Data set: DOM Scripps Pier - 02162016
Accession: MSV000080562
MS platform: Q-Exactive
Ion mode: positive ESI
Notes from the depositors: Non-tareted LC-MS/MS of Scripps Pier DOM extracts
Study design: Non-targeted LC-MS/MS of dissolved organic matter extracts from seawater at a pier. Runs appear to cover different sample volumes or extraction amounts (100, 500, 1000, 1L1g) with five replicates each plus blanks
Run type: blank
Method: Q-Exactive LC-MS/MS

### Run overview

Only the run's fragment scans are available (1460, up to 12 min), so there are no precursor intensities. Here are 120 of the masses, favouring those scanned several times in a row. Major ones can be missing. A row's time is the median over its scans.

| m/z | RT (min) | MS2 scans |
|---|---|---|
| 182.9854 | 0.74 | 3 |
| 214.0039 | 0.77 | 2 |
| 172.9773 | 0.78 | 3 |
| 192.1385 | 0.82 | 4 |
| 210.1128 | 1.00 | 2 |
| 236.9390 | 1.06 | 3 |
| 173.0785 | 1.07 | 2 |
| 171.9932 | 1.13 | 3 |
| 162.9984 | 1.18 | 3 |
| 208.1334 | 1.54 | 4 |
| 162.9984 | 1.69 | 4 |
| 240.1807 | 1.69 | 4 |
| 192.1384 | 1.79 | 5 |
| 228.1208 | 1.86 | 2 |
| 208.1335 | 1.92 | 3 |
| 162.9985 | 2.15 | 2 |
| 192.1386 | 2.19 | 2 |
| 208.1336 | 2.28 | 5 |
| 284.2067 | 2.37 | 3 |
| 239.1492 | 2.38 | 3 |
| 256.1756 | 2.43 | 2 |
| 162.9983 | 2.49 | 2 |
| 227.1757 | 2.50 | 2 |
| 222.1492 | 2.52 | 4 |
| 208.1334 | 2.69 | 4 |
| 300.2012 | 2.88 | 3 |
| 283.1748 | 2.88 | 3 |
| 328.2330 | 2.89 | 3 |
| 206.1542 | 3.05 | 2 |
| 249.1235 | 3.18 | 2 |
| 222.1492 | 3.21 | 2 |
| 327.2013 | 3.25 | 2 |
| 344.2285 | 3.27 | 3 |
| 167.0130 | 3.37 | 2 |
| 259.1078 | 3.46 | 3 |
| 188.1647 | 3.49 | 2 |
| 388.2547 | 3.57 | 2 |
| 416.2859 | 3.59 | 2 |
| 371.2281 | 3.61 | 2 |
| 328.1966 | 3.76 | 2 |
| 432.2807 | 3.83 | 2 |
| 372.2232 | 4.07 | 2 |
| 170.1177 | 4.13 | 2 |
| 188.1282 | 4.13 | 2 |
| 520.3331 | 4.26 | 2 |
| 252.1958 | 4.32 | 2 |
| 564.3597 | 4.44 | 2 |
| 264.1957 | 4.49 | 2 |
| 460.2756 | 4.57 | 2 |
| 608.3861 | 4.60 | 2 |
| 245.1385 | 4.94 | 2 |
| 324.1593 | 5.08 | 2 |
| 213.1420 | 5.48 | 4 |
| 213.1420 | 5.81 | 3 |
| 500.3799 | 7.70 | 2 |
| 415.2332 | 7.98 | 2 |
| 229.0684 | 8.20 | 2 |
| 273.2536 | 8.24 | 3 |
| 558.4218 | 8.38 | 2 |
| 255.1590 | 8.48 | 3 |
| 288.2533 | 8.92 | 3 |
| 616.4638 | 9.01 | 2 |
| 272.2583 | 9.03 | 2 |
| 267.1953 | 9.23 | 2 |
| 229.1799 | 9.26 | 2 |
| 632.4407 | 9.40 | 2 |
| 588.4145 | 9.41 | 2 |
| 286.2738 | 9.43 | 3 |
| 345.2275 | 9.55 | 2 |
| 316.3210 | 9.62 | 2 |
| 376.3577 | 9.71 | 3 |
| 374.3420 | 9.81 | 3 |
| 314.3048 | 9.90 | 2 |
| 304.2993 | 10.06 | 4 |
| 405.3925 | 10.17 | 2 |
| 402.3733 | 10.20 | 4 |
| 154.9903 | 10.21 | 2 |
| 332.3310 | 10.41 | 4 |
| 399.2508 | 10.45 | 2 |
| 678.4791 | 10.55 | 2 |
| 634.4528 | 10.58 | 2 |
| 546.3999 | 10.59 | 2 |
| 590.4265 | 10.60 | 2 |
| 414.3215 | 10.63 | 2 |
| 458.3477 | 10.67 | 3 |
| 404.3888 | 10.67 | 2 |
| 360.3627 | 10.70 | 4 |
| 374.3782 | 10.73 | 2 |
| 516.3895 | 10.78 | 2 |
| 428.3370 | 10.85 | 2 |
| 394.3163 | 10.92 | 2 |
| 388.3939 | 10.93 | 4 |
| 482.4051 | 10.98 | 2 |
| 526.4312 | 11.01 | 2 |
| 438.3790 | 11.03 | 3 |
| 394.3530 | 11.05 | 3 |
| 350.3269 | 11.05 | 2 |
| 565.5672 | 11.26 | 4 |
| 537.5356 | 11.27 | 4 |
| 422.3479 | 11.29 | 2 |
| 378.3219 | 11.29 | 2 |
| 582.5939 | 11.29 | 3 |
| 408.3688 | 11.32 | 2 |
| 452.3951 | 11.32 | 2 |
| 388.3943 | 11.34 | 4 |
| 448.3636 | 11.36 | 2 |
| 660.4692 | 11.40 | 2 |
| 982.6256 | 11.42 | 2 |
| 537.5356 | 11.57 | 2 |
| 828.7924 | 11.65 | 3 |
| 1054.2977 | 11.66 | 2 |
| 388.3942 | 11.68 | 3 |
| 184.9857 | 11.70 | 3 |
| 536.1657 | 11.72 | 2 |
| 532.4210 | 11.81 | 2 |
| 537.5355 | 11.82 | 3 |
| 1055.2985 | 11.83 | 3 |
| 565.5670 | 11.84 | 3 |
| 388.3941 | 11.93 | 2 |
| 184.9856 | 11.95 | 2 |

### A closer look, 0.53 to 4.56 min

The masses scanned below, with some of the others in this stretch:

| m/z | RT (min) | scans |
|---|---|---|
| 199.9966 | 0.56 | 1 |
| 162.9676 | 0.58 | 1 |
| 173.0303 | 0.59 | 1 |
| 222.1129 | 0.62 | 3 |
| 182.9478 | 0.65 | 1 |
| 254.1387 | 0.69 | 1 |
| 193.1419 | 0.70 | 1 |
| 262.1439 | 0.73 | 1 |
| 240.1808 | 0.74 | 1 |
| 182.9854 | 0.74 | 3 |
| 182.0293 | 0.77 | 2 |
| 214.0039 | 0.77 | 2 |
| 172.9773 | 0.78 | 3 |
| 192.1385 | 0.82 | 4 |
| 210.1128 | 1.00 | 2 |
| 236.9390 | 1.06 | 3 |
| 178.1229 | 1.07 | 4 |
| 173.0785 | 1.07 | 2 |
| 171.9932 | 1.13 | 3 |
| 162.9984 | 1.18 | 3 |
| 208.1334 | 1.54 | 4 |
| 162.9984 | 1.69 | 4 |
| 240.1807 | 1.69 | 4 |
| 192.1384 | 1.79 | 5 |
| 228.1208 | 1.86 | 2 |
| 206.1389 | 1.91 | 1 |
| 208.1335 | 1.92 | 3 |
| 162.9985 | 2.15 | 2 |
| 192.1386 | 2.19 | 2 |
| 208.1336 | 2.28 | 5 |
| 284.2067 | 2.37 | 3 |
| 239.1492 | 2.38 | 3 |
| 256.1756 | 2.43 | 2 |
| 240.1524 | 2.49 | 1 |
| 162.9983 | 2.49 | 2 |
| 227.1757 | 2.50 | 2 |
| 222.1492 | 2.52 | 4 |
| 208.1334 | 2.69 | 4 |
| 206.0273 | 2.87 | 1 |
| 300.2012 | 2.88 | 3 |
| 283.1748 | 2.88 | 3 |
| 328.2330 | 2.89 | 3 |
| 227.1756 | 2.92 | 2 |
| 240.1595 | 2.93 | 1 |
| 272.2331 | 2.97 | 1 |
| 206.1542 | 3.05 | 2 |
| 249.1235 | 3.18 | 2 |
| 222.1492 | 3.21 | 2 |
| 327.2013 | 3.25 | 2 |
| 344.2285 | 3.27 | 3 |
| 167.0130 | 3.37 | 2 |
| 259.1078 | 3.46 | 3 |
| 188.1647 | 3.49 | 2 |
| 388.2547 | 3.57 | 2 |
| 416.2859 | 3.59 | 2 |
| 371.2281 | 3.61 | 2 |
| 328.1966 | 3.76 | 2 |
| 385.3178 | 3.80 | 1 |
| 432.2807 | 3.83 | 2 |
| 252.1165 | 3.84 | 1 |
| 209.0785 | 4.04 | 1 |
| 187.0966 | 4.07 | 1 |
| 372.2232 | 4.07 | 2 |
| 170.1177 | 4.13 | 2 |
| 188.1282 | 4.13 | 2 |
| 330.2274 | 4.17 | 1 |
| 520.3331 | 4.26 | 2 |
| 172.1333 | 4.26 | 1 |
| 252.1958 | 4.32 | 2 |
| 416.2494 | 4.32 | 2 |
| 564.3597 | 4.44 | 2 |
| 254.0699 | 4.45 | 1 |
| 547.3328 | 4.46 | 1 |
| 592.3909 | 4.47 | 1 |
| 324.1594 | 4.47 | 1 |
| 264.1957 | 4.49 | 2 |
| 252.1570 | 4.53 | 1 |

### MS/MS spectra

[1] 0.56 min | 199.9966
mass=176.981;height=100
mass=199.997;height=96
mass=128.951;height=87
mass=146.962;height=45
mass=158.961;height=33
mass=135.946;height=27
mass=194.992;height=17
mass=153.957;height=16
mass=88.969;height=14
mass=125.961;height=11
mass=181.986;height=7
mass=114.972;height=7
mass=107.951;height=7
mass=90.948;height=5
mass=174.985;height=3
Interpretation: Reads as inorganic or metal-containing ion. (p = 0.80)

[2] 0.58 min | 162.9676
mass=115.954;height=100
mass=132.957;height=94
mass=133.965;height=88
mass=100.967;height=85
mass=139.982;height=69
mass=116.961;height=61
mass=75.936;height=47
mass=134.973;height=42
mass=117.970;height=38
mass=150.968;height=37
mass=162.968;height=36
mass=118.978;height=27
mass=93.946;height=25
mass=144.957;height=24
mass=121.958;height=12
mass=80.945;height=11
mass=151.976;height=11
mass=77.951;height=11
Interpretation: Reads as inorganic or metal-containing ion. (p = 0.80)

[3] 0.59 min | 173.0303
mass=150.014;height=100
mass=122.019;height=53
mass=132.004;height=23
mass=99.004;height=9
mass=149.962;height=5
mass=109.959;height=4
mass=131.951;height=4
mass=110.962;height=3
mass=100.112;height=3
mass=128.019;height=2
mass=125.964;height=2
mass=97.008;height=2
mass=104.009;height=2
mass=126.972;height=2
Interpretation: Reads as inorganic or metal-containing ion. This scan alone may not settle the call. (p = 0.78)

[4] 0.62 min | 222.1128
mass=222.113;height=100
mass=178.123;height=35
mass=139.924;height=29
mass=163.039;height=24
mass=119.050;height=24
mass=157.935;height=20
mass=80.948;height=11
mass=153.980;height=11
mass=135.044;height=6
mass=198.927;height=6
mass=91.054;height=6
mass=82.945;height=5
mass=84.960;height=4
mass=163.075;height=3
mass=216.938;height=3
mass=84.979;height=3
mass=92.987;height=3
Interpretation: Likely formula C12H15NO3 ([M+H]+, ion C12H16NO3+). (p = 0.88).
Peak formulas, by exact mass:
  m/z 91.054 C7H7+
  m/z 119.050 C8H7O+
  m/z 135.044 C8H7O2+ (C4H9NO lost)
  m/z 163.039 C9H7O3+ (C3H9N lost)
  m/z 163.075 C10H11O2+ (C2H5NO lost)
  m/z 178.123 C11H16NO+ (CO2 lost)
  m/z 222.113 precursor

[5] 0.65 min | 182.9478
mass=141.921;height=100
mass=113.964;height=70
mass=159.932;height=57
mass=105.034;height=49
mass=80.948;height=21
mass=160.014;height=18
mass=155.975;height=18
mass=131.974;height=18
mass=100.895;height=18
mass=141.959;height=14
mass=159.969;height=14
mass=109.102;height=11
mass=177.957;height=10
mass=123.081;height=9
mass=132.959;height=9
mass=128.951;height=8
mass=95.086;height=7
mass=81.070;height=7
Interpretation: Not annotated.

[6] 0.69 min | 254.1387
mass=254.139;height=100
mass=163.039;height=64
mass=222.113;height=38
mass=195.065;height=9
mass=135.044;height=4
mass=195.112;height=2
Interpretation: Ion formula probably C13H20NO4+. This ion alone may not settle the call.

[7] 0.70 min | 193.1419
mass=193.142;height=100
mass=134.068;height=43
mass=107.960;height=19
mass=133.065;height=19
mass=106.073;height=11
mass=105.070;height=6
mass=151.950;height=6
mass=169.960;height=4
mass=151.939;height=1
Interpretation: Ion formula C12H18NO+; adduct and structure open. The selected precursor is its M+1 isotope peak.

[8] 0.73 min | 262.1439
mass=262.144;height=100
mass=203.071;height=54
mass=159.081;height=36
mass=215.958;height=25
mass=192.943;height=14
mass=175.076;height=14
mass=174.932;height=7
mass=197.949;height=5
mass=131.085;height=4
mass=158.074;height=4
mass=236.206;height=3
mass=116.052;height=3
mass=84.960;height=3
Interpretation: Ion formula probably C15H20NO3+. This scan alone may not settle the call. (p = 0.83).
Peak formulas, by exact mass:
  m/z 131.085 C10H11+
  m/z 159.081 C11H11O+
  m/z 175.076 C11H11O2+ (C4H9NO lost)
  m/z 203.071 C12H11O3+ (C3H9N lost)
  m/z 262.144 precursor

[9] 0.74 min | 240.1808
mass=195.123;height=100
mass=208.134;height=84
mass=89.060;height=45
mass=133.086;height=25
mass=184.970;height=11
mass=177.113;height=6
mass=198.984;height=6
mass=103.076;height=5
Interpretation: Ion formula probably C10H26NO5+. (p = 0.75).
Peak formulas, by exact mass:
  m/z 89.060 C4H9O2+
  m/z 103.076 C5H11O2+
  m/z 177.113 C8H17O4+
  m/z 195.123 C8H19O5+ (C2H7N lost)

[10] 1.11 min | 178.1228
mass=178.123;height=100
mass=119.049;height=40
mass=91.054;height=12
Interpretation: Ion formula C11H16NO+; adduct and structure open. (p = 1.00).
Peak formulas, by exact mass:
  m/z 91.054 C7H7+ (C4H9NO lost)
  m/z 119.049 C8H7O+ (C3H9N lost)
  m/z 178.123 precursor
Structure candidates for C11H16NO [M]+, most likely first:
  trimethyl(phenacyl)azanium, C[N+](C)(C)CC(=O)c1ccccc1 (28%)
  (2-formylphenyl)methyl-trimethylazanium, C[N+](C)(C)Cc1ccccc1C=O (18%)
  [(E)-2-(4-hydroxyphenyl)ethenyl]-trimethylazanium, C[N+](C)(C)C=Cc1ccc(O)cc1 (13%)
  trimethyl-(4-methylbenzoyl)azanium, Cc1ccc(C(=O)[N+](C)(C)C)cc1 (5%)
  other (36%)

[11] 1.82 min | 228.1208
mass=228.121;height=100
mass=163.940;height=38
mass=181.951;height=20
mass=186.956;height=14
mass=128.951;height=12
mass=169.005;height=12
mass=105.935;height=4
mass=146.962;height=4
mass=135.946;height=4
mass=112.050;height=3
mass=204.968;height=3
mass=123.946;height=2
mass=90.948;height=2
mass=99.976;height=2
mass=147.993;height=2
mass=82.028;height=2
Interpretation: Reads as inorganic or metal-containing ion. (p = 0.80)

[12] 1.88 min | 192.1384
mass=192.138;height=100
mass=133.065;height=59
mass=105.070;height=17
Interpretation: Ion formula C12H18NO+; adduct and structure open. (p = 1.00).
Peak formulas, by exact mass:
  m/z 105.070 C8H9+ (C4H9NO lost)
  m/z 133.065 C9H9O+ (C3H9N lost)
  m/z 192.138 precursor
Structure candidates for C12H18NO [M]+, most likely first:
  trimethyl-[2-(4-methylphenyl)-2-oxoethyl]azanium, Cc1ccc(C(=O)C[N+](C)(C)C)cc1 (32%)
  other (68%)

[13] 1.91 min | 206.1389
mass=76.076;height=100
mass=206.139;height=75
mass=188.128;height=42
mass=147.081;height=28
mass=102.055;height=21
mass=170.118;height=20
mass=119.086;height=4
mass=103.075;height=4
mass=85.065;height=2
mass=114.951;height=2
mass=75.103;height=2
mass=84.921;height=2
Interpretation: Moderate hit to Dexpanthenol, CC(C)(CO)C(O)C(=O)NCCCO; C9H19NO4 as [M+H]+. The formula is firmer than the structure.
Peak formulas, by exact mass:
  m/z 76.076 C3H10NO+
  m/z 85.065 C5H9O+
  m/z 102.055 C4H8NO2+
  m/z 103.075 C5H11O2+
  m/z 170.118 C9H16NO2+ (2 H2O lost)
  m/z 188.128 C9H18NO3+ (H2O lost)
  m/z 206.139 precursor

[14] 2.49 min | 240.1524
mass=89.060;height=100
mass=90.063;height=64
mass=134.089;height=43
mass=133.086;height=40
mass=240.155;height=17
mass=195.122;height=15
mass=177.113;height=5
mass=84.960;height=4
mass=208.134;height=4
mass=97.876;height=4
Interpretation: [M+H]+ of C10H22O6, probably pentaethylene glycol, OCCOCCOCCOCCOCCO. The selected precursor is its M+1 isotope peak. (p = 0.83)

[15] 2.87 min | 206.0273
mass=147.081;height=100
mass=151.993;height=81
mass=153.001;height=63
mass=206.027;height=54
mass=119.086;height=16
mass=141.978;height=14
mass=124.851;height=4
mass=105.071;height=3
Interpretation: Ion formula probably C10H8NO2S+. This ion alone may not settle the call. (p = 0.78).
Peak formulas, by exact mass:
  m/z 151.993 C7H4O2S+•
  m/z 153.001 C7H5O2S+ (C3H3N lost)
  m/z 206.027 precursor

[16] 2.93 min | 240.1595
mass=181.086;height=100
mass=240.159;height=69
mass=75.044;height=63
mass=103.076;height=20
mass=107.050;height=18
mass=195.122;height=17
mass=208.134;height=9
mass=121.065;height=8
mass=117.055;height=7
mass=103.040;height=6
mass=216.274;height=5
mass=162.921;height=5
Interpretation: Ion formula probably C13H22NO3+. This scan alone may not settle the call. (p = 0.78).
Peak formulas, by exact mass:
  m/z 75.044 C3H7O2+
  m/z 103.040 C4H7O3+
  m/z 103.076 C5H11O2+
  m/z 107.050 C7H7O+
  m/z 117.055 C5H9O3+
  m/z 121.065 C8H9O+
  m/z 181.086 C10H13O3+ (C3H9N lost)
  m/z 208.134 C12H18NO2+ (CH4O lost)
  m/z 240.159 precursor

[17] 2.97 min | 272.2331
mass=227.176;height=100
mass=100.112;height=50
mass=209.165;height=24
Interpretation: Precursor loses C2H7N to 227.176. Ranked ion formulas (unconfirmed): C14H30N3O2+, score 0.68. Top candidate: [M+H]+ of C14H29N3O2. Assuming C14H30N3O2+: assigned product ions: 227.176 C12H23N2O2+, 209.165 C12H21N2O+, 100.112 C6H14N+.

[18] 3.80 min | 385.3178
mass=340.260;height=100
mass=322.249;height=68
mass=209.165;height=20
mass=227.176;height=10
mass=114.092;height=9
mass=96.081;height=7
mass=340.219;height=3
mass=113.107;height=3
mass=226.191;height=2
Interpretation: Precursor loses C2H7N to 340.260. Ranked ion formulas (unconfirmed): C20H41N4O3+, score 0.77. Top candidate: [M+H]+ of C20H40N4O3. Assuming C20H41N4O3+: peaks explained: 340.260 C18H34N3O3+, 322.249 C18H32N3O2+, 227.176 C12H23N2O2+, 209.165 C12H21N2O+, 114.092 C6H12NO+, 96.081 C6H10N+.

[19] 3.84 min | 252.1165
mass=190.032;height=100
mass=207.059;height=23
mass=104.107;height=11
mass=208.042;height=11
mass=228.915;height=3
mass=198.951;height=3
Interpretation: Precursor loses C2H7N to 207.059.

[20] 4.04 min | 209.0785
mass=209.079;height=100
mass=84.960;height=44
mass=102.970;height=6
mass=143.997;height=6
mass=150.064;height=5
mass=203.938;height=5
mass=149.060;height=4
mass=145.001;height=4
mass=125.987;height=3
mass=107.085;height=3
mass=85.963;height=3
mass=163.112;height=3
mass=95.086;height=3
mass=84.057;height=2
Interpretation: Ion formula C9H14NaO4+; adduct and structure open. This ion alone may not settle the call.

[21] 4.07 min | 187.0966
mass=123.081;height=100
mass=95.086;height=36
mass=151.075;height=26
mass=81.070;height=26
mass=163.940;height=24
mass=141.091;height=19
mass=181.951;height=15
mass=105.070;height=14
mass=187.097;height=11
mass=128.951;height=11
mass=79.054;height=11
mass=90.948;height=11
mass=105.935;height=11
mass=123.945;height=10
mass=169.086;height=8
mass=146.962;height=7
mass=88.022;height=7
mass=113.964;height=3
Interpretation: Likely formula C9H14O4 ([M+H]+, ion C9H15O4+). (p = 0.89).
Peak formulas, by exact mass:
  m/z 79.054 C6H7+
  m/z 81.070 C6H9+
  m/z 95.086 C7H11+ (C2H4O4 lost)
  m/z 105.070 C8H9+
  m/z 123.081 C8H11O+ (CH2O2 + H2O lost)
  m/z 141.091 C8H13O2+ (CH2O2 lost)
  m/z 151.075 C9H11O2+ (2 H2O lost)
  m/z 169.086 C9H13O3+ (H2O lost)
  m/z 187.097 precursor

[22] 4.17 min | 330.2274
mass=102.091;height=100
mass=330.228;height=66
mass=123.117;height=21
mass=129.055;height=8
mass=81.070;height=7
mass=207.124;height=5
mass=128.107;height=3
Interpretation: Likely formula C17H31NO5 ([M+H]+, ion C17H32NO5+). (p = 0.89). Likely class: Fatty Acyls.
Peak formulas, by exact mass:
  m/z 81.070 C6H9+
  m/z 102.091 C5H12NO+
  m/z 123.117 C9H15+
  m/z 129.055 C6H9O3+
  m/z 330.228 precursor
Structure candidates for C17H31NO5 [M+H]+, most likely first:
  CCOC(=O)CCC(=O)OC1CC(C)(C)N(CCO)C(C)(C)C1 (in silico) (20%)
  CCOC(=O)CCC(=O)OC(C)N1C(C)(C)CC(O)CC1(C)C (3%)
  other (77%)

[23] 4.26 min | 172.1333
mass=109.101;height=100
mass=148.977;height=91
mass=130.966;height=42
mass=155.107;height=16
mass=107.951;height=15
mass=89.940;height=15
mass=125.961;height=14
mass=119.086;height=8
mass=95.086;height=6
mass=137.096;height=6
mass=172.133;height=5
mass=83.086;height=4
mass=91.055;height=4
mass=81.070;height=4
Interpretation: Likely formula C9H14O2 ([M+NH4]+, ion C9H18NO2+). Some main peaks are unassigned, so the spectrum may be mixed.

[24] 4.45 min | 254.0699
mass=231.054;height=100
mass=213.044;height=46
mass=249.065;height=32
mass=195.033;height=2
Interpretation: Reads as metal adduct ion. (p = 0.73)

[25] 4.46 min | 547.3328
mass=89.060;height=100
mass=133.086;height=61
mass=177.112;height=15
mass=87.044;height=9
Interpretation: [M+H]+ of C24H50O13, probably dodecaethylene glycol, OCCOCCOCCOCCOCCOCCOCCOCCOCCOCCOCCOCCO. (p = 0.84). Likely class: Organooxygen compounds.
Peak formulas, by exact mass:
  m/z 87.044 C4H7O2+
  m/z 89.060 C4H9O2+ (piece *CCOCCO)
  m/z 133.086 C6H13O3+ (piece *CCOCCOCCO)
  m/z 177.112 C8H17O4+ (piece *CCOCCOCCOCCO)
Structure candidates for C24H50O13 [M+H]+, most likely first:
  dodecaethylene glycol, OCCOCCOCCOCCOCCOCCOCCOCCOCCOCCOCCOCCO (84%)
  other (16%)

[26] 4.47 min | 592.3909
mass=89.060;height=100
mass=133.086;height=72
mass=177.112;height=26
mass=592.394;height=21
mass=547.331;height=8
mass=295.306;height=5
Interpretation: Likely formula C26H54O13 ([M+NH4]+, ion C26H58NO13+). (p = 0.76).
Peak formulas, by exact mass:
  m/z 89.060 C4H9O2+
  m/z 133.086 C6H13O3+
  m/z 177.112 C8H17O4+
  m/z 592.394 precursor
Structure candidates for C26H54O13 [M+NH4]+, most likely first:
  CCOCCOCCOCCOCCOCCOCCOCCOCCOCCOCCOCCOCCO (43%)
  OCCOCCOCCOCCOCCOCCCCOCCOCCOCCOCCOCCOCCO (5%)
  other (52%)

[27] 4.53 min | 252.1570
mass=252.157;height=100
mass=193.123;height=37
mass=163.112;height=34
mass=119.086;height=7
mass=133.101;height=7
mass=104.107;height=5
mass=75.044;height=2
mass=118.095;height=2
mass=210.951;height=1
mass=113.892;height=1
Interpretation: Tentatively Icaridin, CCC(C)OC(=O)N1CCCCC1CCO (C12H23NO3, [M+Na]+). This ion alone may not settle the call. (p = 0.57).
Peak formulas, by exact mass:
  m/z 75.044 C3H7O2+
  m/z 104.107 C5H14NO+
  m/z 119.086 C9H11+
  m/z 133.101 C10H13+
  m/z 163.112 C11H15O+
  m/z 193.123 C12H17O2+
  m/z 252.157 precursor

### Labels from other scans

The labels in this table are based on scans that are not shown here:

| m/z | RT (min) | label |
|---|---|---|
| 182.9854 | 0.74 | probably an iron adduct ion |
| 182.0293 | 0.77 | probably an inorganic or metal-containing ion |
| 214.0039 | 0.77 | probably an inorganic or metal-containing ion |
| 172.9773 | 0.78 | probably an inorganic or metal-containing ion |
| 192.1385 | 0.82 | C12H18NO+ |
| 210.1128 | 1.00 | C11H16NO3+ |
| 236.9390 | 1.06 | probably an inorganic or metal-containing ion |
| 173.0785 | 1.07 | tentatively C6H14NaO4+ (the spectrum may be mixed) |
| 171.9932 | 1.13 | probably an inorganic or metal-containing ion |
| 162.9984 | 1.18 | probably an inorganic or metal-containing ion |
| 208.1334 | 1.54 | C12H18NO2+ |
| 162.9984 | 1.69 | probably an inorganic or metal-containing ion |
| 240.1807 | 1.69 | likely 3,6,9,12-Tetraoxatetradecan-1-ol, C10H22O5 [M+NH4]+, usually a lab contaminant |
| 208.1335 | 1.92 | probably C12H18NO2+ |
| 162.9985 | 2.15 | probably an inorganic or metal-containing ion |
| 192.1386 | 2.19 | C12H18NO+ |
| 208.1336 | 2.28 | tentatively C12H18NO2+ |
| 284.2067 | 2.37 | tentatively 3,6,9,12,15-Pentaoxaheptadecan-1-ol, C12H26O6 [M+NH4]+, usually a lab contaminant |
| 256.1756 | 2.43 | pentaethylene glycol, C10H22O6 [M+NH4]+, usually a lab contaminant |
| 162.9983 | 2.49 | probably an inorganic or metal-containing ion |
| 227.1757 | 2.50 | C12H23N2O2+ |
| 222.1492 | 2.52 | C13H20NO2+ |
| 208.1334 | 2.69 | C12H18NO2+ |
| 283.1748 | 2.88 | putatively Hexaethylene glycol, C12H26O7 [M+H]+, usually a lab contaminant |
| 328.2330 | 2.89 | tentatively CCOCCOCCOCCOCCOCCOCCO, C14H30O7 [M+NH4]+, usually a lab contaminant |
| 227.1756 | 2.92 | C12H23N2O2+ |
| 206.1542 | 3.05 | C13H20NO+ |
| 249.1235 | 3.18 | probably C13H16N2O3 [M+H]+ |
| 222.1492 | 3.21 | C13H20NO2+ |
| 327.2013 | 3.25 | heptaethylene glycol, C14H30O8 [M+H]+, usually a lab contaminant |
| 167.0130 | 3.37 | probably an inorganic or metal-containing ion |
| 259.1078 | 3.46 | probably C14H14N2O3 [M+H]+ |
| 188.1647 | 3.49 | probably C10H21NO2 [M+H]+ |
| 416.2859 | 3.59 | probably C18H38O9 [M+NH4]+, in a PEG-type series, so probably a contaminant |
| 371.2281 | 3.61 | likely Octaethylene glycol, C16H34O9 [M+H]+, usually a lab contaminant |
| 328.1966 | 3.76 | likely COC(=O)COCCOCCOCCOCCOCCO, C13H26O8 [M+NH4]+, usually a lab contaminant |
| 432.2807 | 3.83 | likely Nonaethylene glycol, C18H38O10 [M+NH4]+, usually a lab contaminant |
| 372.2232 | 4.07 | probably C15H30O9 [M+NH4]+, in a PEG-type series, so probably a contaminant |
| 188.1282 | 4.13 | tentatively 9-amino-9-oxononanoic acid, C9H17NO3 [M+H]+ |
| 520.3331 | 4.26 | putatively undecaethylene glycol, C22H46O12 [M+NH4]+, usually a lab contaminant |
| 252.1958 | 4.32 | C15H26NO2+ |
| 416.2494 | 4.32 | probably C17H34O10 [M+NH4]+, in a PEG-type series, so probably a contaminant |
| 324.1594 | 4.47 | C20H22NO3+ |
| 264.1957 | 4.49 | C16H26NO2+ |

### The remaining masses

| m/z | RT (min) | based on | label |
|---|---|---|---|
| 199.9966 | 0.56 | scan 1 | probably an inorganic or metal-containing ion |
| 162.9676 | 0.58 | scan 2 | probably an inorganic or metal-containing ion |
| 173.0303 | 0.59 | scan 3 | probably an inorganic or metal-containing ion |
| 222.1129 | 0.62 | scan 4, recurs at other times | probably C12H15NO3 [M+H]+ (perhaps background, or a peak's tail) |
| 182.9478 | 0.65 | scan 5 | unknown |
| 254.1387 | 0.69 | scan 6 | tentatively C13H20NO4+ |
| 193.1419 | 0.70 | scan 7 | perhaps an isotope peak of C12H18NO+ |
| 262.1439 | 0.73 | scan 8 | tentatively C15H20NO3+ |
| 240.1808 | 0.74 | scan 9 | tentatively C10H26NO5+ |
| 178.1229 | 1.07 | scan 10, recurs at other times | C11H16NO+ (perhaps background, or a peak's tail) |
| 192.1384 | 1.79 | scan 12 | C12H18NO+ |
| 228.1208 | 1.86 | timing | probably [M+Na]+ of the molecule that gives 206.1389 (tentatively Dexpanthenol or an isomer) |
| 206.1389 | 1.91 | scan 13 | tentatively Dexpanthenol or an isomer, C9H19NO4 [M+H]+ |
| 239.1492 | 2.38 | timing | probably [M+H]+ of the molecule that gives 256.1756 (pentaethylene glycol), usually a lab contaminant |
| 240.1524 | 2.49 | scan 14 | perhaps an isotope peak of C10H23O6+ |
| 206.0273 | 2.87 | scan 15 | tentatively C10H8NO2S+ |
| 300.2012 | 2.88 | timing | probably [M+NH4]+ of the molecule that gives 283.1748 (putatively Hexaethylene glycol), usually a lab contaminant |
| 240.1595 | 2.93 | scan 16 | tentatively C13H22NO3+ |
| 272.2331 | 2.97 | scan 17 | unknown |
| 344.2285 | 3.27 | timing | probably [M+NH4]+ of the molecule that gives 327.2013 (heptaethylene glycol), usually a lab contaminant |
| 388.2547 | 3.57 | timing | probably [M+NH4]+ of the molecule that gives 371.2281 (likely Octaethylene glycol), usually a lab contaminant |
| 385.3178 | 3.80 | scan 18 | unknown |
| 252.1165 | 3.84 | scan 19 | unknown |
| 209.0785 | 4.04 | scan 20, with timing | probably [M+Na]+ of the molecule that gives 187.0966 (C9H14O4) |
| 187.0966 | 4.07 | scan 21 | probably C9H14O4 [M+H]+ |
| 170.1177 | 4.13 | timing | probably [M+H-H2O]+ of the molecule that gives 188.1282 (tentatively 9-amino-9-oxononanoic acid) |
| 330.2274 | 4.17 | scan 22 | probably C17H31NO5 [M+H]+ |
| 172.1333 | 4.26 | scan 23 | probably C9H14O2 [M+NH4]+ (the spectrum may be mixed) |
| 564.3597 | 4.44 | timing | probably [M+NH4]+ of the molecule that gives 547.3328 (likely dodecaethylene glycol), usually a lab contaminant |
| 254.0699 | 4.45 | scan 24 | probably a metal adduct ion |
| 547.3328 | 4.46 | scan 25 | likely dodecaethylene glycol, C24H50O13 [M+H]+, usually a lab contaminant |
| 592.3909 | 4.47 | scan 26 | probably C26H54O13 [M+NH4]+, in a PEG-type series, so probably a contaminant |
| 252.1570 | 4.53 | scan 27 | tentatively Icaridin, C12H23NO3 [M+Na]+ |

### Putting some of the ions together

- At 1.91 min, 2 masses probably come from one molecule, tentatively Dexpanthenol or an isomer (C9H19NO4): 206.1389 [M+H]+ and 228.1208 [M+Na]+.
- At 2.43 min, 2 masses probably come from one molecule, pentaethylene glycol (C10H22O6), usually a lab contaminant: 256.1756 [M+NH4]+ and 239.1492 [M+H]+.
- At 2.88 min, 2 masses probably come from one molecule, putatively Hexaethylene glycol (C12H26O7), usually a lab contaminant: 283.1748 [M+H]+ and 300.2012 [M+NH4]+.
- At 3.25 min, 2 masses probably come from one molecule, heptaethylene glycol (C14H30O8), usually a lab contaminant: 327.2013 [M+H]+ and 344.2285 [M+NH4]+.
- At 3.61 min, 2 masses probably come from one molecule, likely Octaethylene glycol (C16H34O9), usually a lab contaminant: 371.2281 [M+H]+ and 388.2547 [M+NH4]+.
- At 4.07 min, 2 masses probably come from one molecule, C9H14O4: 187.0966 [M+H]+ and 209.0785 [M+Na]+.
- At 4.13 min, 2 masses probably come from one molecule, tentatively 9-amino-9-oxononanoic acid (C9H17NO3): 188.1282 [M+H]+ and 170.1177 [M+H-H2O]+.
- At 4.46 min, 2 masses probably come from one molecule, likely dodecaethylene glycol (C24H50O13), usually a lab contaminant: 547.3328 [M+H]+ and 564.3597 [M+NH4]+.